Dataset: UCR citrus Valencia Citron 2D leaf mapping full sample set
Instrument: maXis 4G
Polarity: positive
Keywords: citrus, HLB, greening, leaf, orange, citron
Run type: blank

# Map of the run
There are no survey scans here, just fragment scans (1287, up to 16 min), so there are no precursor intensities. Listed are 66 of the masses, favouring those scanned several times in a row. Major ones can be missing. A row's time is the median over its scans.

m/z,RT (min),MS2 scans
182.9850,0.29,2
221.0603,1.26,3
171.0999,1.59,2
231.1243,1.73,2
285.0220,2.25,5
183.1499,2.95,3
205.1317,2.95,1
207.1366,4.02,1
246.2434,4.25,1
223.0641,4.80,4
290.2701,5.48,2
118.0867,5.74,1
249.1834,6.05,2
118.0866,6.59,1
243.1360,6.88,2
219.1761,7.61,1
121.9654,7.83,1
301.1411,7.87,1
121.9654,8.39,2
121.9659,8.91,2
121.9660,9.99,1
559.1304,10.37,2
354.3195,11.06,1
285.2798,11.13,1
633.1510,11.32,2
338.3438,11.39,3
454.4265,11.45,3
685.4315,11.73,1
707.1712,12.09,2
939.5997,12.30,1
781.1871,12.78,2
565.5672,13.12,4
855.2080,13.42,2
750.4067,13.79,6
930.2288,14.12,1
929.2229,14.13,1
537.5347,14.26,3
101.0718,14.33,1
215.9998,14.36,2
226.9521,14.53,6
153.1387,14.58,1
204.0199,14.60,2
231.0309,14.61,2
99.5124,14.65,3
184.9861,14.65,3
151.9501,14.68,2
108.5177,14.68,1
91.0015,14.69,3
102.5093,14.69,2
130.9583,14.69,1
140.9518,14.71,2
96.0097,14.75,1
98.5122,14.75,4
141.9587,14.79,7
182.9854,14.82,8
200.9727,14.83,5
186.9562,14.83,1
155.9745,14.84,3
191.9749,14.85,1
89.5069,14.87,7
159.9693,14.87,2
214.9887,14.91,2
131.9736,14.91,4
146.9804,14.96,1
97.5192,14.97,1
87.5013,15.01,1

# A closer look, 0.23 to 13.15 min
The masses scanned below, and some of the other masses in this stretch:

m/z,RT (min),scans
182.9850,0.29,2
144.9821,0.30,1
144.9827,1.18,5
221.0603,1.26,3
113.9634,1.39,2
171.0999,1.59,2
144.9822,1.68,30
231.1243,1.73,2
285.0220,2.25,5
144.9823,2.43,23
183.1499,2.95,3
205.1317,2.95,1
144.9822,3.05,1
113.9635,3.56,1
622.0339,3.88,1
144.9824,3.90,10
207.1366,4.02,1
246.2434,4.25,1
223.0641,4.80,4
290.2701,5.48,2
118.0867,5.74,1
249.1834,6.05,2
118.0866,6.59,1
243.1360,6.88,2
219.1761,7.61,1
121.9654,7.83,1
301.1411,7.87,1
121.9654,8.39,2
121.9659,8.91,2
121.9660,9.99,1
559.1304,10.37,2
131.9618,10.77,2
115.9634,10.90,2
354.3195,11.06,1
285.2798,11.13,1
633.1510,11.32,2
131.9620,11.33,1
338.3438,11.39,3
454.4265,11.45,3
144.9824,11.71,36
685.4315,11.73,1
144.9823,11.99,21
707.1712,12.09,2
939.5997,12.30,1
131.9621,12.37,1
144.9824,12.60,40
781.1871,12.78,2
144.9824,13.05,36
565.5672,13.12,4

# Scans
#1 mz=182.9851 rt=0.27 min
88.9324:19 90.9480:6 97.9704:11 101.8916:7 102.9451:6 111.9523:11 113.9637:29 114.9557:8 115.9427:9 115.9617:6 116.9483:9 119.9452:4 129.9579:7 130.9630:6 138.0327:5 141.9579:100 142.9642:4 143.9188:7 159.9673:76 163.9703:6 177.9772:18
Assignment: Likely inorganic or metal-containing ion.

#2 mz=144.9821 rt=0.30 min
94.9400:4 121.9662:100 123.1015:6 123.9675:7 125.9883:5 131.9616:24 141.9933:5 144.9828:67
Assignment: Likely inorganic or metal-containing ion.

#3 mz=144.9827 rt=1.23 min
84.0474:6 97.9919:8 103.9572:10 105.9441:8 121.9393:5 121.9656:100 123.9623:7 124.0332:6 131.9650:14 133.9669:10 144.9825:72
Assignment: Likely inorganic or metal-containing ion.

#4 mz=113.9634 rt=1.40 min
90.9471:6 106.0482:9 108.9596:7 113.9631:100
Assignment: Likely inorganic or metal-containing ion. A better scan would help confirm this.

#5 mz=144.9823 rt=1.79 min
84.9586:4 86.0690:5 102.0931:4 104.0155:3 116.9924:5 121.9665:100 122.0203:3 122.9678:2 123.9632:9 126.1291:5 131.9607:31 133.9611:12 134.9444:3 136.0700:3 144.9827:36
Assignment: Likely inorganic or metal-containing ion.

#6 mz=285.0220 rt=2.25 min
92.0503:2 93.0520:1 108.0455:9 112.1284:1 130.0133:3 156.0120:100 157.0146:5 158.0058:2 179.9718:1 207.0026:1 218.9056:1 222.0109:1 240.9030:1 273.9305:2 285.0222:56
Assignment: [M+H]+ of C10H9ClN4O2S, probably Sulfachloropyridazine, Nc1ccc(S(=O)(=O)Nc2ccc(Cl)nn2)cc1. Class: Benzene and substituted derivatives.
Peak assignments:
- m/z 156.0120 C6H6NO2S+ (*S(=O)(=O)c1ccc(N)cc1)
- m/z 285.0222 C10H10ClN4O2S+ precursor
Structure candidates for C10H9ClN4O2S [M+H]+, most likely first:
- Sulfachloropyridazine, Nc1ccc(S(=O)(=O)Nc2ccc(Cl)nn2)cc1 (90%)
- Sulfaclozine, Nc1ccc(S(=O)(=O)Nc2cncc(Cl)n2)cc1 (4%)
- other (6%)

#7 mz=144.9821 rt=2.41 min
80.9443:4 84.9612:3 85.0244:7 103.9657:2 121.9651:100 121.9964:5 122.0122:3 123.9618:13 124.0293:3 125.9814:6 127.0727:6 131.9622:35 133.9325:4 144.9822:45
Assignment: Likely inorganic or metal-containing ion.

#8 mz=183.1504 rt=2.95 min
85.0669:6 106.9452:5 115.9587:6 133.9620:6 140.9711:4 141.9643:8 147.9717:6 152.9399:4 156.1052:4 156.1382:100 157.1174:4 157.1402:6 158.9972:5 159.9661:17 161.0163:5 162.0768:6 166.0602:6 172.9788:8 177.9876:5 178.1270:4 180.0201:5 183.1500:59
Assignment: Likely formula C10H18N2O ([M+H]+, ion C10H19N2O+). A better scan would help confirm this.
Peak assignments:
- m/z 156.1382 C9H18NO+ loss of HCN
- m/z 183.1500 C10H19N2O+ precursor

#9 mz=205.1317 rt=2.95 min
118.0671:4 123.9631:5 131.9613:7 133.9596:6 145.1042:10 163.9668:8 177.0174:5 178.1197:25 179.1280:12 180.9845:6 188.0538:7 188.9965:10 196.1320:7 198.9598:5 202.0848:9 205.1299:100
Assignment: Comes out with scan 8, and the two masses fit one molecule, C10H18N2O, as [M+H]+ there and [M+Na]+ here. The ion is then C10H18N2NaO+.

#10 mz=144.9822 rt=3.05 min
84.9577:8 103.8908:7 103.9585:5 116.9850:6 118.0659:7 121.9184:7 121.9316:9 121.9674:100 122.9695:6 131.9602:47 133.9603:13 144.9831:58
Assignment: Likely inorganic or metal-containing ion.

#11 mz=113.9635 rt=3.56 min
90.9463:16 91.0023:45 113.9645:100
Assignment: Likely inorganic or metal-containing ion. A better scan would help confirm this.

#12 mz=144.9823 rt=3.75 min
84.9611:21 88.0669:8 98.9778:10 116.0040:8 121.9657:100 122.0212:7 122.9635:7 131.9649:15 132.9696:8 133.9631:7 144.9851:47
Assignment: Best ion formula, uncertain: C2H7ClO3P+. A better scan would help confirm this. Some main peaks are unassigned, so the spectrum may be mixed.

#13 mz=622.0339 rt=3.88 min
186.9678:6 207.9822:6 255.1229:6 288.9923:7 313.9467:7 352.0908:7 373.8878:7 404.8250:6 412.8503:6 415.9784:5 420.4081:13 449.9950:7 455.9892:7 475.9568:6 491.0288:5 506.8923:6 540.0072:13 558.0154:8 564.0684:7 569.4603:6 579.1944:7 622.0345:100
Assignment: Losses from the precursor: CH2O2 + H2O to 558.0154.

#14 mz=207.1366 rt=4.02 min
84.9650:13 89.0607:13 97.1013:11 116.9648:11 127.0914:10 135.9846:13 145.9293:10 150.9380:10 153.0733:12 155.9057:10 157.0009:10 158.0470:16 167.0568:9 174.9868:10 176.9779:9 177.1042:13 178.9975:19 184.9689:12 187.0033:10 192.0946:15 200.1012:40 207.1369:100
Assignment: No confident match or formula.

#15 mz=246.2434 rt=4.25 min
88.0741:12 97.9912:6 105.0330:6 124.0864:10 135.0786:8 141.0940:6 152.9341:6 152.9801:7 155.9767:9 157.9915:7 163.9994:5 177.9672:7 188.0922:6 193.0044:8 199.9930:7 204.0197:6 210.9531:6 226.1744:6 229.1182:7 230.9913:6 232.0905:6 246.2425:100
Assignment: Ion formula C14H32NO2+; adduct and structure open. A better scan would help confirm this.

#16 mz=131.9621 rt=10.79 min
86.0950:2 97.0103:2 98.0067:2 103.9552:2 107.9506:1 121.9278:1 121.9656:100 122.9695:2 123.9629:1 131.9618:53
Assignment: Likely inorganic or metal-containing ion.

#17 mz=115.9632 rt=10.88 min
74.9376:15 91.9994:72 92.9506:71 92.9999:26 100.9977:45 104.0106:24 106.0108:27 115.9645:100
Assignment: Likely inorganic or metal-containing ion. A better scan would help confirm this.

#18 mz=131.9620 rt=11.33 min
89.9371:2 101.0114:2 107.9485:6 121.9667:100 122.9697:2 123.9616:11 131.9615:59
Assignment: Likely inorganic or metal-containing ion. A better scan would help confirm this.

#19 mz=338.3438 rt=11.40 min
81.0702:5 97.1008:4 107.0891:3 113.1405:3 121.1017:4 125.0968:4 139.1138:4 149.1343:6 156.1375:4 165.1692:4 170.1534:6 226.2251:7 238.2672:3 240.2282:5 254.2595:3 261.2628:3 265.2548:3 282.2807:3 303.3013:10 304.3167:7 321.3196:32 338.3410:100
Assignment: Best ion formula, uncertain: C22H44NO+.

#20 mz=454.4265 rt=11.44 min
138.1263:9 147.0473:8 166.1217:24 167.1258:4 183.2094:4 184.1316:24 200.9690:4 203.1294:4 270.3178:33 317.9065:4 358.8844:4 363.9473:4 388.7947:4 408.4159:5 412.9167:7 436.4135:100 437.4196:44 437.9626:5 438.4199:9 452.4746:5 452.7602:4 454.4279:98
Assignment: Tentatively 10-(octadecylamino)-10-oxodecanoic acid, CCCCCCCCCCCCCCCCCCNC(=O)CCCCCCCCC(=O)O or a related isomer (C28H55NO3, [M+H]+). Class: Fatty Acyls.
Peak assignments:
- m/z 138.1263 C9H16N+
- m/z 166.1217 C10H16NO+
- m/z 183.2094 C13H27+
- m/z 184.1316 C10H18NO2+
- m/z 408.4159 C27H54NO+ loss of CH2O2
- m/z 436.4135 C28H54NO2+ loss of H2O
- m/z 454.4279 C28H56NO3+ precursor

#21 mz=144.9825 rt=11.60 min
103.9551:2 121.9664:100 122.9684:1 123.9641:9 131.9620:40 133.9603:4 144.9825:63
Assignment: Likely inorganic or metal-containing ion.

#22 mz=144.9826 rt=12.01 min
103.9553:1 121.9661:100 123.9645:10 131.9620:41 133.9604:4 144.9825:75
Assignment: Likely inorganic or metal-containing ion.

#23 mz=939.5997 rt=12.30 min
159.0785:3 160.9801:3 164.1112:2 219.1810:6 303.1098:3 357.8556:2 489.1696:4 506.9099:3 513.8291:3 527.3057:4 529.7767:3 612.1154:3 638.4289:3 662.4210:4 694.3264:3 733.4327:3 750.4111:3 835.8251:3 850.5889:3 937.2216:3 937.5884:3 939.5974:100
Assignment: Best ion formula, uncertain: C56H84NaO10+. This ion alone may not settle the call.

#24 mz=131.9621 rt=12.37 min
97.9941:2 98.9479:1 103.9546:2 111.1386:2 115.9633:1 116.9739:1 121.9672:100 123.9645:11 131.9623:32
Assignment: Likely inorganic or metal-containing ion. A better scan would help confirm this.

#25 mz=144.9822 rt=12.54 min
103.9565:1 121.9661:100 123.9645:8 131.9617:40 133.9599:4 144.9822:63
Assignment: Likely inorganic or metal-containing ion.

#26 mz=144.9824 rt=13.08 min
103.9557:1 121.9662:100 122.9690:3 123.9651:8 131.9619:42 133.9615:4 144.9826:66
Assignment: Likely inorganic or metal-containing ion.

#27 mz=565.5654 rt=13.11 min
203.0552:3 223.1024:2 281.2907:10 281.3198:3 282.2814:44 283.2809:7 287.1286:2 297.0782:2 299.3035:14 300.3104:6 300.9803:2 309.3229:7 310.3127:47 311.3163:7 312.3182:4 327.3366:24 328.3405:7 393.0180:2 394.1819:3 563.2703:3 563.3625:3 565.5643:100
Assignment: Ion formula C36H73N2O2+; adduct and structure open. A better scan would help confirm this.

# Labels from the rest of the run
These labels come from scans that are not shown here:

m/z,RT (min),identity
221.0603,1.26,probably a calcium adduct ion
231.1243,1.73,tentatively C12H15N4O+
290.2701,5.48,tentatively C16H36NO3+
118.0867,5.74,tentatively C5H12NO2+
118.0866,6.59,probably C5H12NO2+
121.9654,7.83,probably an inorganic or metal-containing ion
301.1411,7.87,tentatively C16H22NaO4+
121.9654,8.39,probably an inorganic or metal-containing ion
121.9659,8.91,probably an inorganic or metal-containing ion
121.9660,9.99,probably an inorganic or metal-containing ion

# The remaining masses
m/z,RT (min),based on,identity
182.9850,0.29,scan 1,probably an inorganic or metal-containing ion
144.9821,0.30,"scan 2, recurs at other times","probably an inorganic or metal-containing ion (perhaps background, or a peak's tail)"
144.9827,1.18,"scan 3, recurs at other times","probably an inorganic or metal-containing ion (perhaps background, or a peak's tail)"
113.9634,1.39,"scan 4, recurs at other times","probably an inorganic or metal-containing ion (perhaps background, or a peak's tail)"
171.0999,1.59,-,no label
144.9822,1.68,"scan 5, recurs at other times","probably an inorganic or metal-containing ion (perhaps background, or a peak's tail)"
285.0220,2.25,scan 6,"likely Sulfachloropyridazine, C10H9ClN4O2S [M+H]+, often an added standard"
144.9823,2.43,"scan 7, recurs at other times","probably an inorganic or metal-containing ion (perhaps background, or a peak's tail)"
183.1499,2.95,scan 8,probably C10H18N2O [M+H]+
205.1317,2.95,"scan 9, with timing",probably [M+Na]+ of the molecule that gives 183.1499 (C10H18N2O)
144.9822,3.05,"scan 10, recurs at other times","probably an inorganic or metal-containing ion (perhaps background, or a peak's tail)"
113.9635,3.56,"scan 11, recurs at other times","probably an inorganic or metal-containing ion (perhaps background, or a peak's tail)"
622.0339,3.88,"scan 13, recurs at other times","no label (perhaps background, or a peak's tail)"
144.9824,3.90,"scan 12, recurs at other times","tentatively C2H7ClO3P+ (the spectrum may be mixed) (perhaps background, or a peak's tail)"
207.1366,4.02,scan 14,no label
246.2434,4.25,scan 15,probably C14H32NO2+
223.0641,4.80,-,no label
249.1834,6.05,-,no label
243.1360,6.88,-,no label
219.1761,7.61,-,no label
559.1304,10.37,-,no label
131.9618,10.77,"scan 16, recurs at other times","probably an inorganic or metal-containing ion (perhaps background, or a peak's tail)"
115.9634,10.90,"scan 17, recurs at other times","probably an inorganic or metal-containing ion (perhaps background, or a peak's tail)"
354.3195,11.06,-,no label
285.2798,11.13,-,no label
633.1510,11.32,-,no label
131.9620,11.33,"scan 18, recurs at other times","probably an inorganic or metal-containing ion (perhaps background, or a peak's tail)"
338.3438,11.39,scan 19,tentatively C22H44NO+
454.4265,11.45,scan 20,"tentatively 10-(octadecylamino)-10-oxodecanoic acid or an isomer, C28H55NO3 [M+H]+, usually a lab contaminant"
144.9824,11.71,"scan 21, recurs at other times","probably an inorganic or metal-containing ion (perhaps background, or a peak's tail)"
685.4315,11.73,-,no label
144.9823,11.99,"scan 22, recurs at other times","probably an inorganic or metal-containing ion (perhaps background, or a peak's tail)"
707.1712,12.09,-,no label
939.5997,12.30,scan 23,tentatively C56H84NaO10+
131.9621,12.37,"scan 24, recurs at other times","probably an inorganic or metal-containing ion (perhaps background, or a peak's tail)"
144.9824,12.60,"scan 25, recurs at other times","probably an inorganic or metal-containing ion (perhaps background, or a peak's tail)"
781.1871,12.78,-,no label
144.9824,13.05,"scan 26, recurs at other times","probably an inorganic or metal-containing ion (perhaps background, or a peak's tail)"
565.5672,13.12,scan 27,probably C36H73N2O2+

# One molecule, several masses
- At 2.95 min, 2 masses probably come from one molecule, C10H18N2O: 183.1499 [M+H]+ and 205.1317 [M+Na]+.